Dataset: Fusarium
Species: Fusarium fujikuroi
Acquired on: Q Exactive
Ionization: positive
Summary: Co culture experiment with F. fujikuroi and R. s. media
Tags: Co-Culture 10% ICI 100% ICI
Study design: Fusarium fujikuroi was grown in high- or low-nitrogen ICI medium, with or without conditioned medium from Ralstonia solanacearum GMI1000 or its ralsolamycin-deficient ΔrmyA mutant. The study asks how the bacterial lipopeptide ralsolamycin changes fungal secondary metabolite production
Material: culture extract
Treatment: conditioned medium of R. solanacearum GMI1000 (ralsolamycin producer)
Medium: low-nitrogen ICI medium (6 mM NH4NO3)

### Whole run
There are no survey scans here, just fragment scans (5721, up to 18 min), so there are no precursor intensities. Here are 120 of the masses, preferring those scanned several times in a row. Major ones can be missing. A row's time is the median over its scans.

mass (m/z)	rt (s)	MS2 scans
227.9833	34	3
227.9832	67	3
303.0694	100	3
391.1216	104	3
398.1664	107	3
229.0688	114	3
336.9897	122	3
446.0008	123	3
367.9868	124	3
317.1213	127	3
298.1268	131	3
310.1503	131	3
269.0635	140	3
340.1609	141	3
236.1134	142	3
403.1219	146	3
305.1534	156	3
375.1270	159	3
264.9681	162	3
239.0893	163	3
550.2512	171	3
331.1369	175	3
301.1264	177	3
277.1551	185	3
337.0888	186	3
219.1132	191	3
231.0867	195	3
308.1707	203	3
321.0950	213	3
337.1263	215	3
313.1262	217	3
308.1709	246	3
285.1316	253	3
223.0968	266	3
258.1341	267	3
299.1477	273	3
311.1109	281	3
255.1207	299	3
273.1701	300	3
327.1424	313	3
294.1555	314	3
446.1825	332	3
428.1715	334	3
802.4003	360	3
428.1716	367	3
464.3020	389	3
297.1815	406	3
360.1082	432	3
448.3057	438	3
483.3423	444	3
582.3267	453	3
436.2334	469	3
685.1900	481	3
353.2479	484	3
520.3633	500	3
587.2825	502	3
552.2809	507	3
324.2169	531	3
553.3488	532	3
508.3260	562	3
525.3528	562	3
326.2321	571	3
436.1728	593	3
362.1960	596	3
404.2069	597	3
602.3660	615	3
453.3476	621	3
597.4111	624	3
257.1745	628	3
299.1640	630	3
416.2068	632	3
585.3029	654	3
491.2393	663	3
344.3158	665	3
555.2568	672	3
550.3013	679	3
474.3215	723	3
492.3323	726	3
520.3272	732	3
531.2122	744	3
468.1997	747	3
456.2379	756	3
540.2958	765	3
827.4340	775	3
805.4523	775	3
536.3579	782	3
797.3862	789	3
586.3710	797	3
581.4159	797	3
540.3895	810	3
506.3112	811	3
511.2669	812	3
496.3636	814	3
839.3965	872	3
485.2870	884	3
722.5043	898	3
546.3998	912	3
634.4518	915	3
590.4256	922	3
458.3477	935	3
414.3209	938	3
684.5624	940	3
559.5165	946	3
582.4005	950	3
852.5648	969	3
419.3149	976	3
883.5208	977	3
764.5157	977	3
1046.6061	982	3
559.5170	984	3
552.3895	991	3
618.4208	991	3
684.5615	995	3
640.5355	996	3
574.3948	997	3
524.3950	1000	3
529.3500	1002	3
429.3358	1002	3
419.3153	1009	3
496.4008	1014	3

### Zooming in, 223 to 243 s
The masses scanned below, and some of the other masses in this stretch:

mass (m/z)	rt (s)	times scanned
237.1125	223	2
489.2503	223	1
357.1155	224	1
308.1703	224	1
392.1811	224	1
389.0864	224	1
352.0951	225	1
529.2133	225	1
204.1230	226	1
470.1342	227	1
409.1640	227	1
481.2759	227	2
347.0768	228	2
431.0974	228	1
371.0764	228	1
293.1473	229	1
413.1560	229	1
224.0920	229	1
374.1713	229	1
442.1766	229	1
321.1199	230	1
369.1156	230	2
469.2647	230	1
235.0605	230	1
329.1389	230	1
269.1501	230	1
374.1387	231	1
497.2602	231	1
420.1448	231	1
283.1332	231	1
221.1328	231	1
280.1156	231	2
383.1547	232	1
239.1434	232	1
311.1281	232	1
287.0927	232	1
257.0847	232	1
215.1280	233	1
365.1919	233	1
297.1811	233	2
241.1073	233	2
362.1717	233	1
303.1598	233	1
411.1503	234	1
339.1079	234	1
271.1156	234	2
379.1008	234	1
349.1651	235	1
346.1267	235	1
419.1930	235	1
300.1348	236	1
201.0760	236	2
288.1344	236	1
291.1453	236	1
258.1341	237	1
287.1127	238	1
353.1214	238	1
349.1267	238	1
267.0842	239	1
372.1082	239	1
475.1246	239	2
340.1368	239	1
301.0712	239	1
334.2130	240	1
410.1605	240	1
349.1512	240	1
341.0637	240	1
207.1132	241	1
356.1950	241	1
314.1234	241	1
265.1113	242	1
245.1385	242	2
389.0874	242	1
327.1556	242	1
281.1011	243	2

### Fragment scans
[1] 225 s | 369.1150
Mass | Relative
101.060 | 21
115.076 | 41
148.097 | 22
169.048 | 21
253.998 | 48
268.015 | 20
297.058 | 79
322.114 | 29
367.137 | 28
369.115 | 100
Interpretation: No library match. No confident formula. By mass alone: 148.097 C6H14NO3+, 115.076 C6H11O2+, 101.060 C5H9O2+.

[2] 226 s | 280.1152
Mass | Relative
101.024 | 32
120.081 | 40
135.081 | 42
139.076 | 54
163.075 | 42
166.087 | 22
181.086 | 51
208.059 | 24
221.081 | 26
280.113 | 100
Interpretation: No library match. No confident formula. By mass alone: 135.081 C9H11O+, 120.081 C8H10N+, 101.024 C4H5O3+. Often a marker: 120.081 (phenylalanine immonium); isomers are possible.

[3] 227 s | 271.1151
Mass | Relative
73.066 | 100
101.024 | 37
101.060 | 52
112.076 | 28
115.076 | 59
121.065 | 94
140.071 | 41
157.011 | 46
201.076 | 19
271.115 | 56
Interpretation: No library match. No confident formula. By mass alone: 121.065 C8H9O+, 115.076 C6H11O2+, 112.076 C6H10NO+, 101.060 C5H9O2+, 101.024 C4H5O3+, 73.066 C4H9O+.

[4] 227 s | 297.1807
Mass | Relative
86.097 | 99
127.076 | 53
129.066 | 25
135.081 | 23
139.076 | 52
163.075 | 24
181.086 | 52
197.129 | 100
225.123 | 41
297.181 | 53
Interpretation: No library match. Ranked ion formulas (unconfirmed): C15H25N2O4+ 0.44. By mass alone: 135.081 C9H11O+, 129.066 C5H9N2O2+, 127.076 C7H11O2+, 86.097 C5H12N+. Often a marker: 86.097 (leucine or isoleucine immonium); isomers are possible.

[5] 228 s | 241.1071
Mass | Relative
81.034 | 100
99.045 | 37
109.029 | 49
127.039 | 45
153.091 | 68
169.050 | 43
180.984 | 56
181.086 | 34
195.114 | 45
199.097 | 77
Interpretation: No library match. No confident formula. Precursor loses C2H2O to 199.097, C2H4O2 to 181.086. By mass alone: 127.039 C6H7O3+, 109.029 C6H5O2+, 99.045 C5H7O2+, 81.034 C5H5O+.

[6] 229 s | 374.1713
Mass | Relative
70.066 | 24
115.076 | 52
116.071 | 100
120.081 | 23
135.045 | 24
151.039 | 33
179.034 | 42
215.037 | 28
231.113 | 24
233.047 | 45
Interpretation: Best ion formula, uncertain: C19H24N3O5+.
Fragment ions: 231.113 = C13H15N2O2+ | 179.034 = C9H7O4+ | 151.039 = C8H7O3+ | 135.045 = C8H7O2+ | 120.081 = C8H10N+ | 116.071 = C5H10NO2+ | 115.076 = C6H11O2+ | 70.066 = C4H8N+

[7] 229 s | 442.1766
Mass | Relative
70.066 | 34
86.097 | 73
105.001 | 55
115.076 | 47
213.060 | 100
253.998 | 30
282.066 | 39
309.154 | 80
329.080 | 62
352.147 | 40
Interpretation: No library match. No confident formula. By mass alone: 115.076 C6H11O2+, 86.097 C5H12N+, 70.066 C4H8N+. Often a marker: 70.066 (proline immonium); isomers are possible.

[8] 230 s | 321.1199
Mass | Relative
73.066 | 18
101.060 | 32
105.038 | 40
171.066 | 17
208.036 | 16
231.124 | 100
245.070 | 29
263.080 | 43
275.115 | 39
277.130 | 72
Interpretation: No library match. Ranked ion formulas (unconfirmed): C14H17N4O5+ 0.31. Precursor loses CH2O2 to 275.115. By mass alone: 101.060 C5H9O2+.

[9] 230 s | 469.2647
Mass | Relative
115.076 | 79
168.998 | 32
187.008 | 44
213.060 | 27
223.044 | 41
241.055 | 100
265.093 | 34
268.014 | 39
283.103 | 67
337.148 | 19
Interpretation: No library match. No confident formula. By mass alone: 115.076 C6H11O2+.

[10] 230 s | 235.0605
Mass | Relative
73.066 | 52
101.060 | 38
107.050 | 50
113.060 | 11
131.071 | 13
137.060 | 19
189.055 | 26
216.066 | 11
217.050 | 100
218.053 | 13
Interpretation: Ion C12H11O5+, likely [M+H]+ of C12H10O5; structure open.
Fragment ions: 217.050 = C12H9O4+ loss of H2O | 189.055 = C11H9O3+ loss of CH2O2 | 137.060 = C8H9O2+ loss of C4H2O3 | 107.050 = C7H7O+

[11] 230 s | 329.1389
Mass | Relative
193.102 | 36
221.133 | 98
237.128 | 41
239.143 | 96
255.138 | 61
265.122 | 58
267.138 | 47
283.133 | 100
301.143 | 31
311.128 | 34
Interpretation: Precursor ion composition C19H21O5+; no structure assigned.
Fragment ions: 311.128 = C19H19O4+ loss of H2O | 301.143 = C18H21O4+ loss of CO | 283.133 = C18H19O3+ loss of CH2O2 | 267.138 = C18H19O2+ loss of CH2O3 | 265.122 = C18H17O2+ loss of CH2O2 + H2O | 255.138 = C17H19O2+ loss of C2H2O3 | 239.143 = C17H19O+ loss of C2H2O4 | 237.128 = C17H17O+ loss of C2H4O4 | 221.133 = C17H17+ | 193.102 = C15H13+

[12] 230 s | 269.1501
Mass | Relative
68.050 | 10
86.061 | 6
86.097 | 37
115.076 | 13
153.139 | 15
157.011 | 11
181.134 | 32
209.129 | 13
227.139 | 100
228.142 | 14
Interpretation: Ion C13H21N2O4+, likely [M+H]+ of C13H20N2O4; structure open.
Chance of each structure for C13H20N2O4 [M+H]+: Nigrosporaamide B, CC(=O)OC1CC2C(=O)NC(CC(C)C)C(=O)N2C1: 10% | other: 90%
Fragment ions: 227.139 = C11H19N2O3+ loss of C2H2O | 209.129 = C11H17N2O2+ loss of C2H4O2 | 181.134 = C10H17N2O+ loss of C3H4O3 | 153.139 = C9H17N2+ | 115.076 = C6H11O2+ | 86.097 = C5H12N+ | 86.061 = C4H8NO+ | 68.050 = C4H6N+

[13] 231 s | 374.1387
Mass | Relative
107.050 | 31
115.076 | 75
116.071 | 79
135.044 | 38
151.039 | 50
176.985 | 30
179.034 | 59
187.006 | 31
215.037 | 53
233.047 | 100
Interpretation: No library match. No confident formula. By mass alone: 116.071 C5H10NO2+, 115.076 C6H11O2+, 107.050 C7H7O+.

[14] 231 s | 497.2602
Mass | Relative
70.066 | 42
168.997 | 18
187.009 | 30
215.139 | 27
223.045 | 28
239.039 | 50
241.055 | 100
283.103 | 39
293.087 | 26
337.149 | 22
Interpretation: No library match. No confident formula.

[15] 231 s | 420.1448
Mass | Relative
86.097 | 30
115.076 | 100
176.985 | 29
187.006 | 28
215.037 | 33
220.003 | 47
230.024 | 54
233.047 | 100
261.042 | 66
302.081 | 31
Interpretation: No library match. No confident formula. By mass alone: 115.076 C6H11O2+, 86.097 C5H12N+. Often a marker: 86.097 (leucine or isoleucine immonium); isomers are possible.

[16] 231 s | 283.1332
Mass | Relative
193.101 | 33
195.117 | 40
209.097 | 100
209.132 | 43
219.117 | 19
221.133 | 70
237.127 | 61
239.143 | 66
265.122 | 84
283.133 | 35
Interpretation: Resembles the [M+H-H2O]+ spectrum of Gibberellic acid (C=C1CC23CC1(O)CCC2C12C=CC(O)C(C)(C(=O)O1)C2C3C(=O)O, m/z 329.1384); the precursor differs by -CH2O2. (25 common, 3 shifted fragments) That gives C18H19O3+. The scaffold is a hypothesis.
Fragment ions: 283.133 = C18H19O3+ precursor | 265.122 = C18H17O2+ loss of H2O | 239.143 = C17H19O+ loss of CO2 | 237.127 = C17H17O+ loss of CH2O2 | 221.133 = C17H17+ loss of CH2O3 | 219.117 = C17H15+ loss of CH2O2 + H2O | 209.132 = C16H17+ loss of C2H2O3 | 209.097 = C15H13O+ loss of C3H6O2 | 195.117 = C15H15+ loss of C3H4O3 | 193.101 = C15H13+ loss of C3H6O3

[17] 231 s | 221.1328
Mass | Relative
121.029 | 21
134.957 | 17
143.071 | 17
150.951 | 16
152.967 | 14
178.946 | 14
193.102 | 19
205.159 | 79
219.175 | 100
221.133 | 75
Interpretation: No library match. No confident formula. Precursor loses C2H4 to 193.102.

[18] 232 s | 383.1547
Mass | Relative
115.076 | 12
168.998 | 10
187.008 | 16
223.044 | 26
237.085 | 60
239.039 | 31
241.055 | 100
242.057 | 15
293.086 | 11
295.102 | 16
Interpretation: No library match. No confident formula. By mass alone: 115.076 C6H11O2+.

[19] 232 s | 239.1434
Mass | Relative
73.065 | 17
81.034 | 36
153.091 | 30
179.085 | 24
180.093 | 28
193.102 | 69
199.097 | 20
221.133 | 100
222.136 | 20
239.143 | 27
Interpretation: Best ion formula, uncertain: C17H19O+.
Fragment ions: 239.143 = C17H19O+ precursor | 221.133 = C17H17+ loss of H2O | 193.102 = C15H13+ loss of C2H6O | 180.093 = C14H12+• | 179.085 = C14H11+ loss of C3H8O | 81.034 = C5H5O+ | 73.065 = C4H9O+

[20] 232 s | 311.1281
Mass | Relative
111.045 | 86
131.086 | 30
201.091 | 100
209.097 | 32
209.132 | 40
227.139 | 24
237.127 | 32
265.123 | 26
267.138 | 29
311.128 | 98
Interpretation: The ion is C19H19O4+.
Fragment ions: 311.128 = C19H19O4+ precursor | 267.138 = C18H19O2+ loss of CO2 | 265.123 = C18H17O2+ loss of CH2O2 | 237.127 = C17H17O+ loss of C2H2O3 | 209.132 = C16H17+ | 209.097 = C15H13O+ | 201.091 = C13H13O2+ | 131.086 = C10H11+ | 111.045 = C6H7O2+

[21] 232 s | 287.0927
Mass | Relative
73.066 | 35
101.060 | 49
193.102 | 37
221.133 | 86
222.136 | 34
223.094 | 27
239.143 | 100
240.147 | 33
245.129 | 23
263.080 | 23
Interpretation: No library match. No confident formula. By mass alone: 101.060 C5H9O2+, 73.066 C4H9O+.

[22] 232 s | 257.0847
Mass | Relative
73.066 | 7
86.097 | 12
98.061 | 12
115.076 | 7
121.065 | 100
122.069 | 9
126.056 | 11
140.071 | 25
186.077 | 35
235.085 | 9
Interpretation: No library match. No confident formula. By mass alone: 121.065 C8H9O+, 115.076 C6H11O2+.

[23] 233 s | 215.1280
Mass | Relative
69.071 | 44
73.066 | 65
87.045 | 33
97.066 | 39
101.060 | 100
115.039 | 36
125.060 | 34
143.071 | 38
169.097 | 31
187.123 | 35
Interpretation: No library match. No confident formula. Precursor loses C6H10O4 to 69.071. By mass alone: 143.071 C7H11O3+, 125.060 C7H9O2+, 115.039 C5H7O3+, 101.060 C5H9O2+, 97.066 C6H9O+, 87.045 C4H7O2+, 73.066 C4H9O+.

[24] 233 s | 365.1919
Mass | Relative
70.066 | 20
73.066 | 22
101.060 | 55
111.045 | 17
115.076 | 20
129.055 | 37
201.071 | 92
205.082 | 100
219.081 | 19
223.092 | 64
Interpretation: Best ion formula, uncertain: C15H29N2O8+. The call may need more than this one scan.
Fragment ions: 223.092 = C7H15N2O6+ | 205.082 = C7H13N2O5+ | 129.055 = C6H9O3+ | 115.076 = C6H11O2+ | 111.045 = C6H7O2+ | 101.060 = C5H9O2+ | 73.066 = C4H9O+ | 70.066 = C4H8N+

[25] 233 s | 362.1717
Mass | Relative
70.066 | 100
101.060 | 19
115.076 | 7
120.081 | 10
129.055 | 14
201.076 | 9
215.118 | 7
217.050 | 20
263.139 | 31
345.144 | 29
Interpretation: Ion C18H24N3O5+, likely [M+H]+ of C18H23N3O5; structure open.
Fragment ions: 345.144 = C18H21N2O5+ loss of NH3 | 263.139 = C14H19N2O3+ loss of C4H5NO2 | 217.050 = C12H9O4+ | 215.118 = C13H15N2O+ | 201.076 = C9H13O5+ | 129.055 = C6H9O3+ | 120.081 = C8H10N+ | 115.076 = C6H11O2+ | 101.060 = C5H9O2+ | 70.066 = C4H8N+

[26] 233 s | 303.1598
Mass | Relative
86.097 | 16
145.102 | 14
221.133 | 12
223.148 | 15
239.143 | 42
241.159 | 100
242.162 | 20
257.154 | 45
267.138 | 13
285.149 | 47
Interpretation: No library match. No confident formula. By mass alone: 145.102 C11H13+, 86.097 C5H12N+. Often a marker: 86.097 (leucine or isoleucine immonium); isomers are possible.

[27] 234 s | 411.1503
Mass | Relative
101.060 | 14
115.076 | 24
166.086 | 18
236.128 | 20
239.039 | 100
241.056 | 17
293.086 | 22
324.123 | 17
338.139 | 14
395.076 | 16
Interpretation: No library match. No confident formula. By mass alone: 115.076 C6H11O2+, 101.060 C5H9O2+.

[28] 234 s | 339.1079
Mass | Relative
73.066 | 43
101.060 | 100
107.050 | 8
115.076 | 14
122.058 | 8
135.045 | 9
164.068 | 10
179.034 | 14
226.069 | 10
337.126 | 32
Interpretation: Best ion formula, uncertain: C16H19O8+. This ion alone may not settle the call.
Fragment ions: 179.034 = C9H7O4+ | 135.045 = C8H7O2+ | 115.076 = C6H11O2+ | 107.050 = C7H7O+ | 101.060 = C5H9O2+ | 73.066 = C4H9O+

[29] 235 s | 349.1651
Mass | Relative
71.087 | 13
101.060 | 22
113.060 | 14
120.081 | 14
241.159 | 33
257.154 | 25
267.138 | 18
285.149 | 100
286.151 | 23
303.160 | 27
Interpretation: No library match. Ranked ion formulas (unconfirmed): C20H21N4O2+ 0.16. Precursor loses CH2O2 to 303.160. By mass alone: 120.081 C8H10N+, 113.060 C6H9O2+, 101.060 C5H9O2+.

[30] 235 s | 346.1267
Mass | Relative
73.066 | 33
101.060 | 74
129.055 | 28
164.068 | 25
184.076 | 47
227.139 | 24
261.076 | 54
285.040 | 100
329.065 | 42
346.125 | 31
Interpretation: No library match. Ranked ion formulas (unconfirmed): C18H20NO6+ 0.15. By mass alone: 129.055 C6H9O3+, 101.060 C5H9O2+.

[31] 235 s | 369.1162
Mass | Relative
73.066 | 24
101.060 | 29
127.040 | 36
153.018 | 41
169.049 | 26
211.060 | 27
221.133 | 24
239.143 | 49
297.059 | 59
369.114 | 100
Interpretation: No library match. No confident formula. By mass alone: 127.040 C6H7O3+, 101.060 C5H9O2+.

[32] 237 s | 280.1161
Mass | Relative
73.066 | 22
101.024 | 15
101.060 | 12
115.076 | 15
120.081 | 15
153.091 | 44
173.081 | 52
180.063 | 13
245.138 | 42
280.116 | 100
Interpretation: Best ion formula, uncertain: C12H19NNaO5+. This ion alone may not settle the call.
Fragment ions: 280.116 = C12H19NNaO5+ precursor | 180.063 = C7H11NNaO3+ | 173.081 = C8H13O4+ | 153.091 = C9H13O2+ | 120.081 = C8H10N+ | 115.076 = C6H11O2+ | 101.060 = C5H9O2+ | 101.024 = C4H5O3+ | 73.066 = C4H9O+

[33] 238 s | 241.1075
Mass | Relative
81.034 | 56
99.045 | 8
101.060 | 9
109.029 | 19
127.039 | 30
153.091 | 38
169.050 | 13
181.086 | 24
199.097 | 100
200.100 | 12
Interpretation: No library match. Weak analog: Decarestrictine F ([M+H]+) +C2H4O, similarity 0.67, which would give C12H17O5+. Ranked ion formulas (unconfirmed): C12H17O5+ 0.65. Top candidate: [M+H]+ of C12H16O5. Assuming C12H17O5+: fragments: 199.097 C10H15O4+, 181.086 C10H13O3+, 169.050 C8H9O4+, 153.091 C9H13O2+, 127.039 C6H7O3+, 109.029 C6H5O2+, 101.060 C5H9O2+, 99.045 C5H7O2+, 81.034 C5H5O+. Precursor loses C2H2O to 199.097, C2H4O2 to 181.086.

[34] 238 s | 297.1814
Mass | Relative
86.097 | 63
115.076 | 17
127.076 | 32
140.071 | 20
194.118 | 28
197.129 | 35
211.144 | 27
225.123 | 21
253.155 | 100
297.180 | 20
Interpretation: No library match. Ranked ion formulas (unconfirmed): C15H25N2O4+ 0.30. By mass alone: 140.071 C7H10NO2+, 127.076 C7H11O2+, 115.076 C6H11O2+, 86.097 C5H12N+. Often a marker: 86.097 (leucine or isoleucine immonium); isomers are possible.

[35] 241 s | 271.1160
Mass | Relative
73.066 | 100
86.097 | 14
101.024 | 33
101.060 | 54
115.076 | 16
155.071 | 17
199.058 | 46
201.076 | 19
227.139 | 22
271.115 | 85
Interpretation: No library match. No confident formula. By mass alone: 115.076 C6H11O2+, 101.060 C5H9O2+, 101.024 C4H5O3+, 86.097 C5H12N+.

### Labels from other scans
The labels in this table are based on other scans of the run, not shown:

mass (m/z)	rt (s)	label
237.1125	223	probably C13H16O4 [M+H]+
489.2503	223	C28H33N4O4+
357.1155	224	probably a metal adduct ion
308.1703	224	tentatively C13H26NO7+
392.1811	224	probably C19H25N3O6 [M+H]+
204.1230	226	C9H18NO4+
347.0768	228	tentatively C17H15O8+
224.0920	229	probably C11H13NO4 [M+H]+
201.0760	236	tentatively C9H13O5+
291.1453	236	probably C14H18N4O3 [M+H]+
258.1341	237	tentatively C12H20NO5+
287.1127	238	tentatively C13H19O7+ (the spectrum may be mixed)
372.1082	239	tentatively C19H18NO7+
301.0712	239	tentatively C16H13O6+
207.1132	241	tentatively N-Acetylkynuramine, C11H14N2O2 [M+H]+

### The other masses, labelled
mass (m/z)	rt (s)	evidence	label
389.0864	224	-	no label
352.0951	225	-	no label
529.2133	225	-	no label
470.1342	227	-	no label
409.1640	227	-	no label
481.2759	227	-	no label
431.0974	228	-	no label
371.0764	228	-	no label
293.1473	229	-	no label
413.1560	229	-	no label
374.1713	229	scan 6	tentatively C19H24N3O5+
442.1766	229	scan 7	no label
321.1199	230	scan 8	no label
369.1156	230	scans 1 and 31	no label
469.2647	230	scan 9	no label
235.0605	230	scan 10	probably C12H10O5 [M+H]+
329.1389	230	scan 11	C19H21O5+
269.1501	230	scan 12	probably C13H20N2O4 [M+H]+
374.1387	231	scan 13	no label
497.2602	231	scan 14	no label
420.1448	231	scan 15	no label
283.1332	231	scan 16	C18H19O3+
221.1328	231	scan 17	no label
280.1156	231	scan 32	tentatively C12H19NNaO5+
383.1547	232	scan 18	no label
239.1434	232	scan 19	tentatively C17H19O+
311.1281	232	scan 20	C19H19O4+
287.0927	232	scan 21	no label
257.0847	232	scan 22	no label
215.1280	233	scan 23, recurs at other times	no label (perhaps background, or a peak's tail)
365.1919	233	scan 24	tentatively C15H29N2O8+
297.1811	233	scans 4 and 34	no label
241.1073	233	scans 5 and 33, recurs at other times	no label (perhaps background, or a peak's tail)
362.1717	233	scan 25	probably C18H23N3O5 [M+H]+
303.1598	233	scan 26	no label
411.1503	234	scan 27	no label
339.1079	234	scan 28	tentatively C16H19O8+
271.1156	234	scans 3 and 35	no label
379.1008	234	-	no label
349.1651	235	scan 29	no label
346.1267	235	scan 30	no label
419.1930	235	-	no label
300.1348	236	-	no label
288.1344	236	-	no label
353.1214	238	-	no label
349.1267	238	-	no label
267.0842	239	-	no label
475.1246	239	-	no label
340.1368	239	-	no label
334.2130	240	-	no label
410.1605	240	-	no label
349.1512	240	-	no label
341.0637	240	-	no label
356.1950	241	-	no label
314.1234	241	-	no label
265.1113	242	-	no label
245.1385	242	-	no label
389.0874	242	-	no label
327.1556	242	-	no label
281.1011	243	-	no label